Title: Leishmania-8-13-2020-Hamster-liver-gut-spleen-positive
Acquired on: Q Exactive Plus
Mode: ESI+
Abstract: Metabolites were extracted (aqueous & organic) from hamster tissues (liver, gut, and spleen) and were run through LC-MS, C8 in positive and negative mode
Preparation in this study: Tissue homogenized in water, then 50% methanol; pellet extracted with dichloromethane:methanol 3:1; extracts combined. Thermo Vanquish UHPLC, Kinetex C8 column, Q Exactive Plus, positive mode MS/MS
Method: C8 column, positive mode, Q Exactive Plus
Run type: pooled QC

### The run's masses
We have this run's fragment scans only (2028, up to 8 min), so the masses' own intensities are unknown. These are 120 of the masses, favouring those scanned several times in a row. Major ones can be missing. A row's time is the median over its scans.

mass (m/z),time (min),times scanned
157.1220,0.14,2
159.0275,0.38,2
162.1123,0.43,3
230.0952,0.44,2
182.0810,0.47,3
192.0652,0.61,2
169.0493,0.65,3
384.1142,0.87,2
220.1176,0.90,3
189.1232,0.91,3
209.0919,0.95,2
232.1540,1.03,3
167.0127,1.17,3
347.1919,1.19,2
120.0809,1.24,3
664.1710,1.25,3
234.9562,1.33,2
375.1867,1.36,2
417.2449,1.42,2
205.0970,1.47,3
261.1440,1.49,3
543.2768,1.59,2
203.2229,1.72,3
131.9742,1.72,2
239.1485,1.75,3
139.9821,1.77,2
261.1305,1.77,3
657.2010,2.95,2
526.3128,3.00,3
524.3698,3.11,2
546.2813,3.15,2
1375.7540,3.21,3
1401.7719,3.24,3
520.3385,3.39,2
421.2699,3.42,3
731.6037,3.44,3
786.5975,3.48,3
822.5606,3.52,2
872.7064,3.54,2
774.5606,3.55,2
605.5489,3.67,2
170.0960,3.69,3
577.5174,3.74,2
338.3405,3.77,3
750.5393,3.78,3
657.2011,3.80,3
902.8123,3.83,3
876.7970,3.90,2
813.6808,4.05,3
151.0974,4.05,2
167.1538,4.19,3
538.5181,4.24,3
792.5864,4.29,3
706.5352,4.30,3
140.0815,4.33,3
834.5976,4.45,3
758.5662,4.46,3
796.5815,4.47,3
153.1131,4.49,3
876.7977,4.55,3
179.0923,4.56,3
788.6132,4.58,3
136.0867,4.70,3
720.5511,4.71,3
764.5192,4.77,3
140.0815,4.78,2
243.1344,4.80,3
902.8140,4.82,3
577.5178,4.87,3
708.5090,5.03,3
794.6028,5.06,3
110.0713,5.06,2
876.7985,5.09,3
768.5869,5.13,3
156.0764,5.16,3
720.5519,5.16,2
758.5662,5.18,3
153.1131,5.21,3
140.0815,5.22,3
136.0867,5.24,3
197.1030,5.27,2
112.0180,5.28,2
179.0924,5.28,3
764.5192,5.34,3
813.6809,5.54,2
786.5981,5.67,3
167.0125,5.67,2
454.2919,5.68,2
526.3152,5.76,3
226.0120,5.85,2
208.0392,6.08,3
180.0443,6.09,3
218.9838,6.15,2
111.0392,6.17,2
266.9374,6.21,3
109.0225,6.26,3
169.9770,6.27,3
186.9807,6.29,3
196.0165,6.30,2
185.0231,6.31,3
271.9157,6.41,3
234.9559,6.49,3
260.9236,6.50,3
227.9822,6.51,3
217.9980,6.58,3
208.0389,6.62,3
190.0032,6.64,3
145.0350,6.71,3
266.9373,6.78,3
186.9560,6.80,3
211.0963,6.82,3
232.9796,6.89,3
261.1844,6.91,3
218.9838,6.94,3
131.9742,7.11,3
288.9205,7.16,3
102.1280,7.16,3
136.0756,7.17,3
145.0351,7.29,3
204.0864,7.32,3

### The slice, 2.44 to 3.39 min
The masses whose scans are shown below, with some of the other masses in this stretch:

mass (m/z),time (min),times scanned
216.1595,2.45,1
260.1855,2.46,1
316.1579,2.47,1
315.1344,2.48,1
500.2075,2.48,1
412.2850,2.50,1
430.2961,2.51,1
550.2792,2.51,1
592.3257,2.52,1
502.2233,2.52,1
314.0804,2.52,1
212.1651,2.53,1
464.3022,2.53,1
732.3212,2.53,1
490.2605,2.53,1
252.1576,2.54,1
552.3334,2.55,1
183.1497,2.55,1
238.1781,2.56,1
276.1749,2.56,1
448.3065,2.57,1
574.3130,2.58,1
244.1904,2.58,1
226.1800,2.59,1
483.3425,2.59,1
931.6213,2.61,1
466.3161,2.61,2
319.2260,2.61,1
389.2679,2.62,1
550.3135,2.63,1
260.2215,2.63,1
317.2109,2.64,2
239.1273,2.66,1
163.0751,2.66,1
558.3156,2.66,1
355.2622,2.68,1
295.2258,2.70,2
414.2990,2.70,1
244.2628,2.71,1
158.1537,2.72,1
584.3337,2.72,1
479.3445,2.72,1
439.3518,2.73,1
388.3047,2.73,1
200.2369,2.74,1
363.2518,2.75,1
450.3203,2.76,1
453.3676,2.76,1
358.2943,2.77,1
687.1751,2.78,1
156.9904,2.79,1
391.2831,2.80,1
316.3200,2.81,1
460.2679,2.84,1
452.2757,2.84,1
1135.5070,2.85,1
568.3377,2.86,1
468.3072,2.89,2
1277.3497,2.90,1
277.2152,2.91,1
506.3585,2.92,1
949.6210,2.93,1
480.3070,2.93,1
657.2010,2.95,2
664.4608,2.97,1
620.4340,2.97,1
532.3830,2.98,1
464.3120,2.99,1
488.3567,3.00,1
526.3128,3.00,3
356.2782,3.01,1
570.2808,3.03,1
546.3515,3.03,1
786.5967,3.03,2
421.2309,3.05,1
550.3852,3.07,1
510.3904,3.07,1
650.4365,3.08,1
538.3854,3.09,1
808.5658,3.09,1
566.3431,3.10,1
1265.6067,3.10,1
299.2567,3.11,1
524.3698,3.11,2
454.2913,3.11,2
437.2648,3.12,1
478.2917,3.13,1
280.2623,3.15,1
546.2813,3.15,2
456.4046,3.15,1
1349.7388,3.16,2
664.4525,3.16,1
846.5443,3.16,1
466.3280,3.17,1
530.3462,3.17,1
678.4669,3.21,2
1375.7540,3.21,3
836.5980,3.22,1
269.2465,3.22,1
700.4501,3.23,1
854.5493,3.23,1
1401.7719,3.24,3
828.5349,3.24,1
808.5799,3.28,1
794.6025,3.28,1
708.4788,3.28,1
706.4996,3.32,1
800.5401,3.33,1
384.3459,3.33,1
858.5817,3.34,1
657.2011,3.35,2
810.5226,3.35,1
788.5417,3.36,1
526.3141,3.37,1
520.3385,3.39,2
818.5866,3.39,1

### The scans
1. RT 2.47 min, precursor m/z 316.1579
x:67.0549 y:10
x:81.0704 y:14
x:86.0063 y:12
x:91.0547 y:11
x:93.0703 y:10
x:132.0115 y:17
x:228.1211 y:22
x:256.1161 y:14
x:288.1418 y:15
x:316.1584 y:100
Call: Best ion formula, uncertain: C15H26NO4S+. This scan alone may not settle the call.
Peak formulas, by exact mass: 316.1584: precursor; 132.0115: C4H6NO2S+; 93.0703: C7H9+; 91.0547: C7H7+; 86.0063: C3H4NS+; 81.0704: C6H9+; 67.0549: C5H7+

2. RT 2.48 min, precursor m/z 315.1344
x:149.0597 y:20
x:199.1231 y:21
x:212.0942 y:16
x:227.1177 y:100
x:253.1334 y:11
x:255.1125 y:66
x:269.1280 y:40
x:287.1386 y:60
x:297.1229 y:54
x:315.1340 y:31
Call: [M+H]+ of C17H18N2O4; a weak lead is C=CC1=C(C)C(=O)NC1=Cc1[nH]c(C=O)c(CCC(=O)O)c1C or something close to it. Likely class: Tetrapyrroles and derivatives.
Chance of each structure for C17H18N2O4 [M+H]+: C=CC1=C(C)C(=O)NC1=Cc1[nH]c(C=O)c(CCC(=O)O)c1C 0.41; C=CC1=C(C)C(=Cc2[nH]c(C=O)c(CCC(=O)O)c2C)NC1=O 0.23; not listed 0.36
Peak formulas, by exact mass: 315.1340: precursor; 297.1229: C17H17N2O3+ (loss of H2O); 287.1386: C16H19N2O3+ (loss of CO); 269.1280: C16H17N2O2+ (loss of CH2O2); 255.1125: C15H15N2O2+ (loss of C2H4O2); 253.1334: C16H17N2O+ (loss of CH2O3); 227.1177: C14H15N2O+ (loss of C3H4O3); 212.0942: C13H12N2O+•; 199.1231: C13H15N2+; 149.0597: C9H9O2+

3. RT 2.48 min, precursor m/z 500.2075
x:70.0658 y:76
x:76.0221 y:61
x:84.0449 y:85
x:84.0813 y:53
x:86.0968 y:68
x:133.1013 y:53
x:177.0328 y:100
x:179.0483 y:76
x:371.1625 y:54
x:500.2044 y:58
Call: Best ion formula, uncertain: C22H34N3O8S+.
Chance of each structure for C22H33N3O8S [M+H]+: CCCC=CC=CC=CC(CC(=O)O)SCC(NC(=O)CCC(N)C(=O)O)C(=O)NCC(=O)O (in silico) 0.11; not listed 0.89
Peak formulas, by exact mass: 500.2044: precursor; 177.0328: C5H9N2O3S+; 133.1013: C10H13+; 86.0968: C5H12N+; 84.0813: C5H10N+; 84.0449: C4H6NO+; 76.0221: C2H6NS+; 70.0658: C4H8N+

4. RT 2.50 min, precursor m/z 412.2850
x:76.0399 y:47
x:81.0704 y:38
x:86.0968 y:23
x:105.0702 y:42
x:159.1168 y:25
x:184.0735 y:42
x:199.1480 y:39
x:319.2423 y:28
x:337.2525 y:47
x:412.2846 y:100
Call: Small ions: 159.1168 C12H15+, 105.0702 C8H9+, 86.0968 C5H12N+, 81.0704 C6H9+, 76.0399 C2H6NO2+. No formula scored well. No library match.

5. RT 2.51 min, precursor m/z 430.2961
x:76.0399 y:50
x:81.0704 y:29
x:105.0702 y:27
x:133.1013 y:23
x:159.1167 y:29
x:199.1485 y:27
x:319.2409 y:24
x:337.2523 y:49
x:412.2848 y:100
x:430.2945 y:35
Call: Ion formula C26H40NO4+; adduct and structure open. Likely class: Steroids and steroid derivatives. This scan alone may not settle the call.
Peak formulas, by exact mass: 430.2945: precursor; 412.2848: C26H38NO3+ (loss of H2O); 337.2523: C24H33O+ (loss of C2H7NO3); 199.1485: C15H19+; 159.1167: C12H15+; 133.1013: C10H13+; 105.0702: C8H9+; 81.0704: C6H9+; 76.0399: C2H6NO2+

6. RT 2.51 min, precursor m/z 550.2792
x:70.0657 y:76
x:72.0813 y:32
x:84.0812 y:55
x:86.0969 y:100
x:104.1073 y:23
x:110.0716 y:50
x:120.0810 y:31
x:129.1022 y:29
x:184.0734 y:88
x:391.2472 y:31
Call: Small ions: 120.0810 C8H10N+, 104.1073 C5H14NO+, 86.0969 C5H12N+, 84.0812 C5H10N+, 72.0813 C4H10N+, 70.0657 C4H8N+. Possible markers: 120.0810 (phenylalanine immonium), 104.1073 (choline), 84.0812 (lysine or pipecolate immonium). No formula scored well. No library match.

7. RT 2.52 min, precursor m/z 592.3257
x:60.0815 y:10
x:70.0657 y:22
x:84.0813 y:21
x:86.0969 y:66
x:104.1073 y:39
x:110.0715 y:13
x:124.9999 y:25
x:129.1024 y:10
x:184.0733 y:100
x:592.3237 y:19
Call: [M+H]+ of C28H50NO10P; a weak lead is 2-(prostaglandin H2)-glycero-3-phosphocholine, CCCCCC(O)C=CC1C2CC(OO2)C1CC=CCCCC(=O)OC(CO)COP(=O)([O-])OCC[N+](C)(C)C or something close to it.
Chance of each structure for C28H50NO10P [M+H]+: 2-(prostaglandin H2)-glycero-3-phosphocholine, CCCCCC(O)C=CC1C2CC(OO2)C1CC=CCCCC(=O)OC(CO)COP(=O)([O-])OCC[N+](C)(C)C 0.16; 2-(prostaglandin E2)-glycero-3-phosphocholine, CCCCCC(O)C=CC1C(O)CC(=O)C1CC=CCCCC(=O)OC(CO)COP(=O)([O-])OCC[N+](C)(C)C 0.12; not listed 0.72
Peak formulas, by exact mass: 592.3237: precursor; 184.0733: C5H15NO4P+; 124.9999: C2H6O4P+; 104.1073: C5H14NO+; 86.0969: C5H12N+; 84.0813: C5H10N+; 70.0657: C4H8N+; 60.0815: C3H10N+

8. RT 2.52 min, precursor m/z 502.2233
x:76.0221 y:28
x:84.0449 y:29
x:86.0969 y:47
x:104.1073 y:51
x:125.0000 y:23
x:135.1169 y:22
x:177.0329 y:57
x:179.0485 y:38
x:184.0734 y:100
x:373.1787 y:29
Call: Small ions: 135.1169 C10H15+, 104.1073 C5H14NO+, 86.0969 C5H12N+, 84.0449 C4H6NO+. Possible markers: 104.1073 (choline), 84.0449 (glutamate or glutamine fragment). No formula scored well. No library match.

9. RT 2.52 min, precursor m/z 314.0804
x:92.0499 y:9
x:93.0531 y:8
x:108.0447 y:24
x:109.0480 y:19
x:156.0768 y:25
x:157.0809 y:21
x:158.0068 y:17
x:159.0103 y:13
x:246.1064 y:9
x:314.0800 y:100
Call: Small ions: 156.0768 C6H10N3O2+, 92.0499 C6H6N+. No formula scored well. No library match.

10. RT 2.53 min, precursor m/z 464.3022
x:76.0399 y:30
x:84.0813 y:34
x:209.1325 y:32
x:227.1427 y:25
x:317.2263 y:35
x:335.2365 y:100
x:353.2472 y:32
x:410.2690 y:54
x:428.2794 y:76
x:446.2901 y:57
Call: C26H42NO6+; most likely C26H41NO6 as [M+H]+. No structure assigned. Likely class: Steroids and steroid derivatives.
Chance of each structure for C26H41NO6 [M+H]+: 7-oxo-glycodeoxycholate, CC(CCC(=O)NCC(=O)O)C1CCC2C3C(=O)CC4CC(O)CCC4(C)C3CC(O)C12C 0.50; not listed 0.50
Peak formulas, by exact mass: 446.2901: C26H40NO5+ (loss of H2O); 428.2794: C26H38NO4+ (loss of 2 H2O); 410.2690: C26H36NO3+ (loss of 3 H2O); 353.2472: C24H33O2+; 335.2365: C24H31O+; 317.2263: C24H29+; 227.1427: C16H19O+; 209.1325: C16H17+; 84.0813: C5H10N+; 76.0399: C2H6NO2+

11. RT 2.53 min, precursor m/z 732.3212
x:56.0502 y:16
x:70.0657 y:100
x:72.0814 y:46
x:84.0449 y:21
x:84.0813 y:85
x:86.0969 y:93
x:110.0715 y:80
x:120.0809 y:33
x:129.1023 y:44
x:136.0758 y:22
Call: Small ions: 120.0809 C8H10N+, 86.0969 C5H12N+, 84.0813 C5H10N+, 84.0449 C4H6NO+, 72.0814 C4H10N+, 70.0657 C4H8N+, 56.0502 C3H6N+. Possible markers: 120.0809 (phenylalanine immonium), 86.0969 (leucine or isoleucine immonium), 84.0813 (lysine or pipecolate immonium). No formula scored well. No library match.

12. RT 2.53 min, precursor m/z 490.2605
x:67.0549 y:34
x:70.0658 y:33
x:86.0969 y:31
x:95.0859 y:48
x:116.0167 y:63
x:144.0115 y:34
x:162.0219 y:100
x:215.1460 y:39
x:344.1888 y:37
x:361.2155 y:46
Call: Formula candidates: C27H40NO5S+, score 0.63. Assuming C27H40NO5S+: assigned product ions: 361.2155 C25H29O2+, 344.1888 C17H30NO4S+, 215.1460 C12H23OS+, 162.0219 C5H8NO3S+, 144.0115 C5H6NO2S+, 116.0167 C4H6NOS+, 95.0859 C7H11+, 86.0969 C5H12N+, 70.0658 C4H8N+, 67.0549 C5H7+. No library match.

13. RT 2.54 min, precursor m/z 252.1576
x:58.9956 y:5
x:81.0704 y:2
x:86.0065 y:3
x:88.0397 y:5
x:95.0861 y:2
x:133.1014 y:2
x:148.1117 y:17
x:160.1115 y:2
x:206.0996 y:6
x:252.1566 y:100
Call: Small ions: 148.1117 C10H14N+, 95.0861 C7H11+, 88.0397 C3H6NO2+, 81.0704 C6H9+. No formula scored well. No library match.

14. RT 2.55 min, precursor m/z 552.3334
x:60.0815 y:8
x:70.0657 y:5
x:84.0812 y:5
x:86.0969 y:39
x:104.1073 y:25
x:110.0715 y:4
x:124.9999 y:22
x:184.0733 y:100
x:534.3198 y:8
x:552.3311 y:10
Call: Small ions: 104.1073 C5H14NO+, 86.0969 C5H12N+, 84.0812 C5H10N+, 70.0657 C4H8N+, 60.0815 C3H10N+. Possible markers: 104.1073 (choline). No formula scored well. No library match.

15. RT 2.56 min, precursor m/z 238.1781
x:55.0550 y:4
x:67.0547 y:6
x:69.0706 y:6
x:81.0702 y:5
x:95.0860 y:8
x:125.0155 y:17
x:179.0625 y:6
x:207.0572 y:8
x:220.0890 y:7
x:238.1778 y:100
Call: Ion formula C12H25NNaO2+; adduct and structure open. Another ion of the same compound would help confirm this.

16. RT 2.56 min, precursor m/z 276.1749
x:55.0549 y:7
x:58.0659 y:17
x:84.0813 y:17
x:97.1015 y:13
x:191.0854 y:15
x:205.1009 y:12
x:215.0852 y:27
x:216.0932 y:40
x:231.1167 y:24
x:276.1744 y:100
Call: C20H21N, seen as [M+H]+. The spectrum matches cyclobenzaprine, C1=Cc2ccccc2C(=CCCN(C)C)c2ccccc21 (MSI level 2). (Dibenzocycloheptenes).
Peak formulas, by exact mass: 276.1744: precursor; 231.1167: C18H15+ (loss of C2H7N); 216.0932: C17H12+•; 205.1009: C16H13+ from *C=C1c2ccccc2C=Cc2ccccc21; 191.0854: C15H11+ (loss of C5H11N); 84.0813: C5H10N+; 58.0659: C3H8N+ dimethyliminium

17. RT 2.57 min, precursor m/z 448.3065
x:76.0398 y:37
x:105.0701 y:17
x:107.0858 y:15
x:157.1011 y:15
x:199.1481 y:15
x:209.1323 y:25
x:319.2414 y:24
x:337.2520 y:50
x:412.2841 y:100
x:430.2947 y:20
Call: Ion formula C26H42NO5+; adduct and structure open. Likely class: Steroids and steroid derivatives.
Peak formulas, by exact mass: 430.2947: C26H40NO4+ (loss of H2O); 412.2841: C26H38NO3+ (loss of 2 H2O); 337.2520: C24H33O+; 319.2414: C24H31+; 209.1323: C16H17+; 199.1481: C15H19+; 157.1011: C12H13+; 107.0858: C8H11+; 105.0701: C8H9+; 76.0398: C2H6NO2+

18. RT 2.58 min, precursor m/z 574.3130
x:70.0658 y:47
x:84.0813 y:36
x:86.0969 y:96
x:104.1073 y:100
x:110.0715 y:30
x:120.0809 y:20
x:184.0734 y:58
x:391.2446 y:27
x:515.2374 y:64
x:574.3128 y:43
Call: Comes out with scan 7, and together they fit one molecule, C28H50NO10P, as [M+H]+ there and [M+H-H2O]+ here. Without that clue: A weak lead: LPC 18:2;O2, C26H50NO9P, [M+Na]+. This scan alone may not settle the call.
Peak formulas, by exact mass: 574.3128: precursor; 515.2374: C23H41NaO9P+ (loss of C3H9N); 391.2446: C21H36NaO5+; 120.0809: C8H10N+; 104.1073: C5H14NO+; 86.0969: C5H12N+; 84.0813: C5H10N+; 70.0658: C4H8N+

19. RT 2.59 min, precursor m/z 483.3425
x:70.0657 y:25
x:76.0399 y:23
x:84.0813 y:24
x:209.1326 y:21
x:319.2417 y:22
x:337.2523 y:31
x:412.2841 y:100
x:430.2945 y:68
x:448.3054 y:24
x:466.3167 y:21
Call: Ion formula C26H47N2O6+; adduct and structure open. Likely class: Steroids and steroid derivatives.
Peak formulas, by exact mass: 466.3167: C26H44NO6+ (loss of NH3); 448.3054: C26H42NO5+ (loss of H2O + NH3); 430.2945: C26H40NO4+ (loss of 2 H2O + NH3); 412.2841: C26H38NO3+; 337.2523: C24H33O+; 319.2417: C24H31+; 209.1326: C16H17+; 84.0813: C5H10N+; 76.0399: C2H6NO2+; 70.0657: C4H8N+

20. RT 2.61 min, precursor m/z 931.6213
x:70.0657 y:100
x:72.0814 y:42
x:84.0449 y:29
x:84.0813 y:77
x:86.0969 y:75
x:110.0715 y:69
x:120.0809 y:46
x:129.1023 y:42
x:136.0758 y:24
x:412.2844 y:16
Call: Ion formula C52H87N2O12+; adduct and structure open. This scan alone may not settle the call.
Peak formulas, by exact mass: 412.2844: C26H38NO3+; 136.0758: C8H10NO+; 129.1023: C6H13N2O+; 120.0809: C8H10N+; 86.0969: C5H12N+; 84.0813: C5H10N+; 84.0449: C4H6NO+; 72.0814: C4H10N+; 70.0657: C4H8N+

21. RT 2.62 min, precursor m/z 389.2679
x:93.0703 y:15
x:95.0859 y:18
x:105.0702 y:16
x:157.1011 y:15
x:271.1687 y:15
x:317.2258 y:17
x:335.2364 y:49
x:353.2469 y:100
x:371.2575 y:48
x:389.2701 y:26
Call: Ion formula C24H37O4+; adduct and structure open. Likely class: Steroids and steroid derivatives.
Peak formulas, by exact mass: 389.2701: precursor; 371.2575: C24H35O3+ (loss of H2O); 353.2469: C24H33O2+ (loss of 2 H2O); 335.2364: C24H31O+ (loss of 3 H2O); 317.2258: C24H29+; 271.1687: C18H23O2+; 157.1011: C12H13+; 105.0702: C8H9+; 95.0859: C7H11+; 93.0703: C7H9+

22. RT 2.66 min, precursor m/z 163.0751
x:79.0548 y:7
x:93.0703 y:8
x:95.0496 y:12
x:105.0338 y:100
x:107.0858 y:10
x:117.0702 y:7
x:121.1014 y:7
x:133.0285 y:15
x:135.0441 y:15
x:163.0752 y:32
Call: Ion formula C10H11O2+; adduct and structure open. May be an in-source fragment.
Peak formulas, by exact mass: 163.0752: precursor; 135.0441: C8H7O2+ (loss of C2H4); 133.0285: C8H5O2+ (loss of C2H6); 117.0702: C9H9+ (loss of CH2O2); 107.0858: C8H11+ (loss of C2O2); 105.0338: C7H5O+ (loss of C3H6O); 95.0496: C6H7O+ (loss of C4H4O); 93.0703: C7H9+ (loss of C3H2O2); 79.0548: C6H7+ (loss of C4H4O2)

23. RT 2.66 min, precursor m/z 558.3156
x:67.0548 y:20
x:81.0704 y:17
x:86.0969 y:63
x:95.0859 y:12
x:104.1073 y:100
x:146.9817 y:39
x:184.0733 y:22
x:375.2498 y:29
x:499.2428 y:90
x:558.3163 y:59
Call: C26H50NNaO8P+; most likely C26H50NO8P as [M+Na]+. No structure assigned. Likely class: Glycerophospholipids.
Peak formulas, by exact mass: 558.3163: precursor; 499.2428: C23H41NaO8P+ (loss of C3H9N); 375.2498: C21H36NaO4+; 146.9817: C2H5NaO4P+; 104.1073: C5H14NO+; 95.0859: C7H11+; 86.0969: C5H12N+; 81.0704: C6H9+; 67.0548: C5H7+

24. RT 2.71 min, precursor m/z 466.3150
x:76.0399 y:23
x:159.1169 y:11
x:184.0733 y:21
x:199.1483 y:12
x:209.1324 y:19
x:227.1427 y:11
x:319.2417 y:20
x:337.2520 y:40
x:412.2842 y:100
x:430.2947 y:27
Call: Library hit: glycocholic acid; C26H43NO6; [M+H]+; CC(CCC(=O)NCC(=O)O)C1CCC2C3C(O)CC4CC(O)CCC4(C)C3CC(O)C12C.
Peak formulas, by exact mass: 430.2947: C26H40NO4+ (loss of 2 H2O); 412.2842: C26H38NO3+ (loss of 3 H2O); 337.2520: C24H33O+; 319.2417: C24H31+; 227.1427: C16H19O+; 209.1324: C16H17+; 199.1483: C15H19+; 159.1169: C12H15+; 76.0399: C2H6NO2+

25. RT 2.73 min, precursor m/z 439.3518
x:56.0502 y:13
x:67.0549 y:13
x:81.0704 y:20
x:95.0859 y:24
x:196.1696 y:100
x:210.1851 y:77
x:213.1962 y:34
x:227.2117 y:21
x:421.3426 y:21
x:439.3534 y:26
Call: Ion formula C25H47N2O4+; adduct and structure open.
Peak formulas, by exact mass: 439.3534: precursor; 421.3426: C25H45N2O3+ (loss of H2O); 227.2117: C13H27N2O+; 213.1962: C12H25N2O+; 210.1851: C13H24NO+; 196.1696: C12H22NO+; 95.0859: C7H11+; 81.0704: C6H9+; 67.0549: C5H7+; 56.0502: C3H6N+

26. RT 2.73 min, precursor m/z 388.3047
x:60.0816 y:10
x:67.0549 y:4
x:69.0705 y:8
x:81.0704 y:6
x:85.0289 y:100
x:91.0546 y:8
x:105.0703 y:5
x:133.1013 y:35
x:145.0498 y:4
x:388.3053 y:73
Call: acylcarnitine; CAR 14:0;O; C21H41NO5; [M+H]+.
Peak formulas, by exact mass: 388.3053: precursor; 145.0498: C6H9O4+; 133.1013: C10H13+; 105.0703: C8H9+; 91.0546: C7H7+; 85.0289: C4H5O2+; 81.0704: C6H9+; 69.0705: C5H9+; 60.0816: C3H10N+

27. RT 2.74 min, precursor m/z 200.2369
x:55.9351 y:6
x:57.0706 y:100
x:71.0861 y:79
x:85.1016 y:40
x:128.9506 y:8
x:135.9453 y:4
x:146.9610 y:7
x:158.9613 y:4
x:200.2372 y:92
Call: Ion formula C13H30N+; adduct and structure open. Likely class: Organonitrogen compounds.
Peak formulas, by exact mass: 200.2372: precursor; 85.1016: C6H13+; 71.0861: C5H11+; 57.0706: C4H9+

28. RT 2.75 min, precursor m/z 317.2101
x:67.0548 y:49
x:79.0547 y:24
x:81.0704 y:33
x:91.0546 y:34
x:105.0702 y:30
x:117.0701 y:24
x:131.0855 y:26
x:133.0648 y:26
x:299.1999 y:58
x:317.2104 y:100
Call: Ion formula C20H29O3+; adduct and structure open.
Chance of each structure: prostaglandin J2, CCCCCC(O)C=CC1=C(C=CCCCCC(=O)O)CCC1=O as [M+H-H2O]+ 0.11; CCCCC=CC=CC1=C(C=CCCCCC(=O)O)CCC1=O as [M+H]+ 0.09; not listed 0.80
Peak formulas, by exact mass: 317.2104: precursor; 299.1999: C20H27O2+ (loss of H2O); 133.0648: C9H9O+; 131.0855: C10H11+; 117.0701: C9H9+; 105.0702: C8H9+; 91.0546: C7H7+; 81.0704: C6H9+; 79.0547: C6H7+; 67.0548: C5H7+

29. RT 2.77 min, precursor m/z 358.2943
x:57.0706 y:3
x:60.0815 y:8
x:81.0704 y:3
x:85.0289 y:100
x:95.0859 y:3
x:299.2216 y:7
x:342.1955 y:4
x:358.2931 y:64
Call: CAR 13:0, C20H39NO4, [M+H]+; acylcarnitine by its class-specific fragments.
Peak formulas, by exact mass: 358.2931: precursor; 299.2216: C17H31O4+ (loss of C3H9N); 85.0289: C4H5O2+; 60.0815: C3H10N+

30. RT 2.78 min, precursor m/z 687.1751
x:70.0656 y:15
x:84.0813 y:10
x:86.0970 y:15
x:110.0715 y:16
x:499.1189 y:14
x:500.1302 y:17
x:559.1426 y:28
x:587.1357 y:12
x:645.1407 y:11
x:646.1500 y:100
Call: The ion is best explained as C23H36N4O18P+.
Peak formulas, by exact mass: 646.1500: C21H33N3O18P+ (loss of C2H3N); 645.1407: C21H32N3O18P+•; 110.0715: C5H8N3+; 86.0970: C5H12N+; 84.0813: C5H10N+; 70.0656: C4H8N+

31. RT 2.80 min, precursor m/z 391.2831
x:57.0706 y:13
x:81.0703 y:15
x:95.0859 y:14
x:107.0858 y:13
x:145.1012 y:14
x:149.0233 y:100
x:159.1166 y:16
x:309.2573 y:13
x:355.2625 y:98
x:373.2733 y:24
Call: Ion formula C24H39O4+; adduct and structure open. Likely class: Steroids and steroid derivatives.
Peak formulas, by exact mass: 373.2733: C24H37O3+ (loss of H2O); 355.2625: C24H35O2+ (loss of 2 H2O); 309.2573: C23H33+; 159.1166: C12H15+; 149.0233: C8H5O3+; 145.1012: C11H13+; 107.0858: C8H11+; 95.0859: C7H11+; 81.0703: C6H9+; 57.0706: C4H9+

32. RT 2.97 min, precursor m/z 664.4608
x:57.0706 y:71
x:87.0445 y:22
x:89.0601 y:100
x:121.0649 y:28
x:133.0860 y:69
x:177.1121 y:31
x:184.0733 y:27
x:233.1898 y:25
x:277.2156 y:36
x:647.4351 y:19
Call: Ion formula C34H66NO11+; adduct and structure open.
Peak formulas, by exact mass: 647.4351: C34H63O11+ (loss of NH3); 277.2156: C18H29O2+; 233.1898: C16H25O+; 177.1121: C8H17O4+; 133.0860: C6H13O3+; 121.0649: C8H9O+; 89.0601: C4H9O2+; 87.0445: C4H7O2+; 57.0706: C4H9+

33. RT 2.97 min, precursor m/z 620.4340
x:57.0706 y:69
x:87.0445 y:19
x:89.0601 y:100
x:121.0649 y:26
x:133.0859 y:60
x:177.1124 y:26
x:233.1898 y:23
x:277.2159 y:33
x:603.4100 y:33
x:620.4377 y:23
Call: Ion formula C32H62NO10+; adduct and structure open.
Peak formulas, by exact mass: 620.4377: precursor; 603.4100: C32H59O10+ (loss of NH3); 277.2159: C18H29O2+; 233.1898: C16H25O+; 177.1124: C8H17O4+; 133.0859: C6H13O3+; 121.0649: C8H9O+; 89.0601: C4H9O2+; 87.0445: C4H7O2+; 57.0706: C4H9+

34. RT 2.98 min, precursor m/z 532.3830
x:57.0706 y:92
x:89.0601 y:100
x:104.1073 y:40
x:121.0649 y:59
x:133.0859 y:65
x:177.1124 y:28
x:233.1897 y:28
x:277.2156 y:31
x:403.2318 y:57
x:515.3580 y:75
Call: Ion formula C28H54NO8+; adduct and structure open. Likely class: Benzene and substituted derivatives.
Peak formulas, by exact mass: 515.3580: C28H51O8+ (loss of NH3); 403.2318: C20H35O8+; 277.2156: C18H29O2+; 233.1897: C16H25O+; 121.0649: C8H9O+; 57.0706: C4H9+

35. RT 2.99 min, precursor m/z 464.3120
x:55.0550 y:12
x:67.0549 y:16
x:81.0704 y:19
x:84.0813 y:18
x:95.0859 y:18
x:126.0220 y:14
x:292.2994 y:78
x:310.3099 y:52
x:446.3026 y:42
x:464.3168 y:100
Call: Ion formula C25H47KNO4+; adduct and structure open. Likely class: Fatty Acyls. Another ion of the same compound would help confirm this.
Peak formulas, by exact mass: 464.3168: precursor; 446.3026: C25H45KNO3+ (loss of H2O); 310.3099: C20H40NO+; 292.2994: C20H38N+; 95.0859: C7H11+; 84.0813: C5H10N+; 81.0704: C6H9+; 67.0549: C5H7+; 55.0550: C4H7+

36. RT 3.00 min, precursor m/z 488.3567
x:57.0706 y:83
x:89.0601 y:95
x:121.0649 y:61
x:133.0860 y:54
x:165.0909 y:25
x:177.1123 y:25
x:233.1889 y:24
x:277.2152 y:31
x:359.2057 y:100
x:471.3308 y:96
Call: Ion formula C26H50NO7+; adduct and structure open. Likely class: Benzene and substituted derivatives.
Peak formulas, by exact mass: 471.3308: C26H47O7+ (loss of NH3); 359.2057: C18H31O7+; 165.0909: C10H13O2+; 121.0649: C8H9O+; 57.0706: C4H9+

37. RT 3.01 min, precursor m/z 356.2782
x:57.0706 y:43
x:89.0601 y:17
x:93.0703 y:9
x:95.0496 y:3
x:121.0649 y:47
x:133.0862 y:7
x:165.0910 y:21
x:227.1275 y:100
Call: Ion formula C20H38NO4+; adduct and structure open. Likely class: Benzene and substituted derivatives.
Peak formulas, by exact mass: 227.1275: C12H19O4+; 165.0910: C10H13O2+; 121.0649: C8H9O+; 93.0703: C7H9+; 57.0706: C4H9+

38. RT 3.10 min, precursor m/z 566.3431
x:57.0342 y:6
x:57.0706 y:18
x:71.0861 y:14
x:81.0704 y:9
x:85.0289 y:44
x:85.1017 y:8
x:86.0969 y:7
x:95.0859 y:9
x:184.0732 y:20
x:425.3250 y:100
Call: Ion formula C27H53NO9P+; adduct and structure open. Likely class: Glycerophospholipids.
Peak formulas, by exact mass: 425.3250: C25H45O5+; 184.0732: C5H15NO4P+; 95.0859: C7H11+; 86.0969: C5H12N+; 85.1017: C6H13+; 85.0289: C4H5O2+; 81.0704: C6H9+; 71.0861: C5H11+; 57.0706: C4H9+; 57.0342: C3H5O+

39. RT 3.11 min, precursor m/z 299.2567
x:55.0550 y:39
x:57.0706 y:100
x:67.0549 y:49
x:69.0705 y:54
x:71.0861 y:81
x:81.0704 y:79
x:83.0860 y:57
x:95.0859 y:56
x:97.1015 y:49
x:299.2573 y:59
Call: C18H35O3+; most likely C18H34O3 as [M+H]+. No structure assigned. Likely class: Fatty Acyls.
Chance of each structure for C18H34O3 [M+H]+: 9-Oxooctadecanoic acid, CCCCCCCCCC(=O)CCCCCCCC(=O)O 0.46; 10-Oxooctadecanoic acid, CCCCCCCCC(=O)CCCCCCCCC(=O)O 0.05; FA 18:1+1O, CCCCCCCCC1OC1CCCCCCCC(=O)O 0.04; not listed 0.45
Peak formulas, by exact mass: 299.2573: precursor; 97.1015: C7H13+; 95.0859: C7H11+; 83.0860: C6H11+; 81.0704: C6H9+; 71.0861: C5H11+; 69.0705: C5H9+; 67.0549: C5H7+; 57.0706: C4H9+; 55.0550: C4H7+

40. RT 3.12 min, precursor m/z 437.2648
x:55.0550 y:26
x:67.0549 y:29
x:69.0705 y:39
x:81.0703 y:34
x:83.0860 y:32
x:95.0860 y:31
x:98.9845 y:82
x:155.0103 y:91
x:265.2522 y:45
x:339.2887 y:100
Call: [M+H]+ of C21H41O7P. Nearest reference: LPA 18:1; the fit is partial.
Peak formulas, by exact mass: 339.2887: C21H39O3+ (loss of H3PO4); 265.2522: C18H33O+; 155.0103: C3H8O5P+; 98.9845: H4O4P+; 95.0860: C7H11+; 83.0860: C6H11+; 81.0703: C6H9+

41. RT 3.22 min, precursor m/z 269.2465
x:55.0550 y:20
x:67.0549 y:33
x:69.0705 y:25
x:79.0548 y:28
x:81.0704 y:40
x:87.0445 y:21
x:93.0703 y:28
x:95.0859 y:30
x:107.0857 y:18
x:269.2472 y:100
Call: Ion formula C17H33O2+; adduct and structure open.
Peak formulas, by exact mass: 269.2472: precursor; 107.0857: C8H11+; 95.0859: C7H11+; 93.0703: C7H9+; 87.0445: C4H7O2+; 81.0704: C6H9+; 79.0548: C6H7+; 69.0705: C5H9+; 67.0549: C5H7+; 55.0550: C4H7+

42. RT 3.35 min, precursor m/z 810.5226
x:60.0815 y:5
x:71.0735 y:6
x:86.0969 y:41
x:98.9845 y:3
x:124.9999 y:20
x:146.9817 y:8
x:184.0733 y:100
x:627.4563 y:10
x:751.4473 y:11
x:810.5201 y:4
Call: Ion formula C44H77NO10P+; adduct and structure open. Likely class: Glycerophospholipids.
Chance of each structure: CCCCCC=CCC1C=CC(=O)C1=CC1OC1CCCC(=O)OC(COC(=O)CCCCCCCCCCCCCCC)COP(=O)(O)OCC[N+](C)(C)C as [M]+ 0.09; CCC=CCC=CC=CC(O)CCCCCCCC(=O)OCC(COP(=O)(O)OCC[N+](C)(C)C)OC(=O)CCCCCCCCc1oc(CCC)c(C)c1C as [M+H]+ 0.05; CCC=CCC=CC=CC(O)CCCCCCCC(=O)OC(COC(=O)CCCCCCCCc1oc(CCC)c(C)c1C)COP(=O)(O)OCC[N+](C)(C)C as [M+H]+ 0.04; CCC=CCC(O)C=CC=CCCCCCCCC(=O)OCC(COP(=O)(O)OCC[N+](C)(C)C)OC(=O)CCCCCCCCc1oc(CCC)c(C)c1C as [M+H]+ 0.03; not listed 0.79
Peak formulas, by exact mass: 627.4563: C39H64O4P+; 184.0733: C5H15NO4P+; 124.9999: C2H6O4P+; 86.0969: C5H12N+; 60.0815: C3H10N+

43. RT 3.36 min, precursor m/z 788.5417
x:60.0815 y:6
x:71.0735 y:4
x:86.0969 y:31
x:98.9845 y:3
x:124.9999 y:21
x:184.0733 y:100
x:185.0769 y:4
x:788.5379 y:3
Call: Likely the lipid PS 36:2 (C42H78NO10P, [M+H]+).
Peak formulas, by exact mass: 788.5379: precursor; 184.0733: C5H15NO4P+; 124.9999: C2H6O4P+; 86.0969: C5H12N+; 60.0815: C3H10N+

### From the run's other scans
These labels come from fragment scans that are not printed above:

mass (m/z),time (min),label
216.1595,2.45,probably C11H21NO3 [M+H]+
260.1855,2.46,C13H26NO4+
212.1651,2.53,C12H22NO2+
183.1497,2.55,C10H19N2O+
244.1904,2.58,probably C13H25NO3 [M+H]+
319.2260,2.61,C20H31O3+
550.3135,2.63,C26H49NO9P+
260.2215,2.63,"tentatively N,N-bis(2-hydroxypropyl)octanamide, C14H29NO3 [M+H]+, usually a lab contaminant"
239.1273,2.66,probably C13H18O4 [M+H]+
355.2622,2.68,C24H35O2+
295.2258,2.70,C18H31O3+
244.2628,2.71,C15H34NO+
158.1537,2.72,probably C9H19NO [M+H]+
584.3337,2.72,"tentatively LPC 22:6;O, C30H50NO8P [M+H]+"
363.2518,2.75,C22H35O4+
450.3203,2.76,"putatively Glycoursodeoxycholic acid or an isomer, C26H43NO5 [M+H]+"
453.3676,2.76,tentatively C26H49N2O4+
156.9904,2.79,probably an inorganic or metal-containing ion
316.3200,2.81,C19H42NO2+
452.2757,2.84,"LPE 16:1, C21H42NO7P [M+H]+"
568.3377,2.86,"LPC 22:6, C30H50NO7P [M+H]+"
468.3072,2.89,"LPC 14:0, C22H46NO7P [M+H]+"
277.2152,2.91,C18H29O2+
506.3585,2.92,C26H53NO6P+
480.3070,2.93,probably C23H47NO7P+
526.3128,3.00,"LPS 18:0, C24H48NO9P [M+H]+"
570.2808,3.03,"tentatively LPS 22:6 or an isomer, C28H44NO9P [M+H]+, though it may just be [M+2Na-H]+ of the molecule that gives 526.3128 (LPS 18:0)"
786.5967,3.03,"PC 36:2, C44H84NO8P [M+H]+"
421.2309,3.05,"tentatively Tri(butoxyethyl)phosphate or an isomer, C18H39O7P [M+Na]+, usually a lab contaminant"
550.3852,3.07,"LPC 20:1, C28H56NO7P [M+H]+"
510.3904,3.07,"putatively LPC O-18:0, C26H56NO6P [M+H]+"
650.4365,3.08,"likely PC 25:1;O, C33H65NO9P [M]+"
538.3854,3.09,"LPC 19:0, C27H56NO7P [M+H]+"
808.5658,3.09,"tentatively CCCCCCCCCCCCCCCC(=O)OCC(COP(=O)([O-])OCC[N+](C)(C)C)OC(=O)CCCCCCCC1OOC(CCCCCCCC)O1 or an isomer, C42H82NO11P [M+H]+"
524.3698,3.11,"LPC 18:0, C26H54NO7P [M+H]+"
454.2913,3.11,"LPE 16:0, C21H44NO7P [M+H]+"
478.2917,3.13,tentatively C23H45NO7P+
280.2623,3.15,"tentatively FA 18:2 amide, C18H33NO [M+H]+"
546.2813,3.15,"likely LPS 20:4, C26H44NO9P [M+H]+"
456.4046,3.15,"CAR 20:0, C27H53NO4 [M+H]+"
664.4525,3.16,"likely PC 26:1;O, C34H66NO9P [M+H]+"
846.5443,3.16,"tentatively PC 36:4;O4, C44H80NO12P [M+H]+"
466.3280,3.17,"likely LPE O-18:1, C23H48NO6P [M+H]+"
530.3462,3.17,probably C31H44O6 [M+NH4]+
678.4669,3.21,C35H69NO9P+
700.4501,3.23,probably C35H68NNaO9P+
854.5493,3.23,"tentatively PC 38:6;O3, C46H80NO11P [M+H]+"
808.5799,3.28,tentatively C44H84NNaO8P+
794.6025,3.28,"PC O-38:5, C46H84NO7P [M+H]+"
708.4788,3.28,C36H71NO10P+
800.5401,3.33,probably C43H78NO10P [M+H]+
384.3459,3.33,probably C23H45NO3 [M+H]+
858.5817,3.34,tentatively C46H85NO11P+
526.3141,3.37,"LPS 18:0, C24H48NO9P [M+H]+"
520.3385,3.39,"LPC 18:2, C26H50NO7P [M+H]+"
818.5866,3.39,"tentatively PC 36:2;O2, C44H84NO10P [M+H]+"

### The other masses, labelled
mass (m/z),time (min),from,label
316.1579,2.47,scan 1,tentatively C15H26NO4S+
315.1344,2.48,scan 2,"tentatively C=CC1=C(C)C(=O)NC1=Cc1[nH]c(C=O)c(CCC(=O)O)c1C or an isomer, C17H18N2O4 [M+H]+"
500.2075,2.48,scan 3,tentatively C22H34N3O8S+
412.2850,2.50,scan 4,unlabelled
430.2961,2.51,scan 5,probably C26H40NO4+
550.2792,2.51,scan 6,unlabelled
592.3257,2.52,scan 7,"tentatively 2-(prostaglandin H2)-glycero-3-phosphocholine or an isomer, C28H50NO10P [M+H]+"
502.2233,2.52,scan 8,unlabelled
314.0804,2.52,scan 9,unlabelled
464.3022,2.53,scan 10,probably C26H41NO6 [M+H]+
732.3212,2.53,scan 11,unlabelled
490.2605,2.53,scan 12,unlabelled
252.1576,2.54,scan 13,unlabelled
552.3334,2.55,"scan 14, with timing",probably [M+H]+ of the molecule that gives 574.3130 (tentatively LPC 18:2;O2)
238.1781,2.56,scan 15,probably C12H25NNaO2+
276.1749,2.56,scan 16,"putatively cyclobenzaprine, C20H21N [M+H]+"
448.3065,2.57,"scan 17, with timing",probably [M+H-H2O]+ of the molecule that gives 466.3161 (putatively glycocholic acid)
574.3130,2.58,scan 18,"tentatively LPC 18:2;O2, C26H50NO9P [M+Na]+"
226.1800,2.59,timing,probably [M+H-H2O]+ of the molecule that gives 244.1904 (C13H25NO3)
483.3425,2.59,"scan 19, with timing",probably [M+NH4]+ of the molecule that gives 466.3161 (putatively glycocholic acid)
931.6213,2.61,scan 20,probably C52H87N2O12+
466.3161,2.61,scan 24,"putatively glycocholic acid, C26H43NO6 [M+H]+"
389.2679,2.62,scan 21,C24H37O4+
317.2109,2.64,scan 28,C20H29O3+
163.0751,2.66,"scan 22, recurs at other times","C10H11O2+ (perhaps background, or a peak's tail)"
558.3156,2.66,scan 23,probably C26H50NO8P [M+Na]+
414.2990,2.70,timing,probably [M+H-2H2O]+ of the molecule that gives 450.3203 (putatively Glycoursodeoxycholic acid or an isomer)
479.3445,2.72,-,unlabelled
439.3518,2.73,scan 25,C25H47N2O4+
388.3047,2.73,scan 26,"CAR 14:0;O, C21H41NO5 [M+H]+"
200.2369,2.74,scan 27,C13H30N+
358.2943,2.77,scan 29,"CAR 13:0, C20H39NO4 [M+H]+"
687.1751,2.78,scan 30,C23H36N4O18P+
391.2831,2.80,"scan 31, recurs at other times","C24H39O4+ (perhaps background, or a peak's tail)"
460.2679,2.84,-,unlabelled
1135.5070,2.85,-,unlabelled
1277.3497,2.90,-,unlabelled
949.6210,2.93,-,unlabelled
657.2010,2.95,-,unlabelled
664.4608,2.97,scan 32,"C34H66NO11+, in a PEG-type series, so probably a contaminant"
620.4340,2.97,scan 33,"C32H62NO10+, in a PEG-type series, so probably a contaminant"
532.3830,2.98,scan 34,"C28H54NO8+, in a PEG-type series, so probably a contaminant"
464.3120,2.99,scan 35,probably C25H47KNO4+
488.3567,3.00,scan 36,"C26H50NO7+, in a PEG-type series, so probably a contaminant"
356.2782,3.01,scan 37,C20H38NO4+
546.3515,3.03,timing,probably [M+Na]+ of the molecule that gives 524.3698 (LPC 18:0)
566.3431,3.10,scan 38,C27H53NO9P+
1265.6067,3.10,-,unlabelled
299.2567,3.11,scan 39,probably C18H34O3 [M+H]+
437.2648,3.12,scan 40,"tentatively LPA 18:1 or an isomer, C21H41O7P [M+H]+"
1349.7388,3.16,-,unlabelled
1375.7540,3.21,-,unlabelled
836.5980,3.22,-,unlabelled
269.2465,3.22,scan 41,C17H33O2+
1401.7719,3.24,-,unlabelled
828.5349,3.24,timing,probably [M+H-H2O]+ of the molecule that gives 846.5443 (tentatively PC 36:4;O4)
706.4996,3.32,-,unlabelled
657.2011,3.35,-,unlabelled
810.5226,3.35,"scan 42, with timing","C44H77NO10P+, though it may just be [M+Na]+ of the molecule that gives 788.5417 (likely PS 36:2)"
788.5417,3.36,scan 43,"likely PS 36:2, C42H78NO10P [M+H]+"

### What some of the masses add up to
- At 2.58 min, 2 masses probably come from one molecule, tentatively LPC 18:2;O2 (C26H50NO9P): 574.3130 [M+Na]+ and 552.3334 [M+H]+.
- At 2.58 min, 2 masses probably come from one molecule, C13H25NO3: 244.1904 [M+H]+ and 226.1800 [M+H-H2O]+.
- At 2.61 min, 3 masses probably come from one molecule, putatively glycocholic acid (C26H43NO6): 466.3161 [M+H]+, 483.3425 [M+NH4]+ and 448.3065 [M+H-H2O]+.
- At 2.76 min, 2 masses probably come from one molecule, putatively Glycoursodeoxycholic acid or an isomer (C26H43NO5): 450.3203 [M+H]+ and 414.2990 [M+H-2H2O]+.
- At 3.11 min, 2 masses probably come from one molecule, LPC 18:0 (C26H54NO7P): 524.3698 [M+H]+ and 546.3515 [M+Na]+.
- At 3.16 min, 2 masses probably come from one molecule, tentatively PC 36:4;O4 (C44H80NO12P): 846.5443 [M+H]+ and 828.5349 [M+H-H2O]+.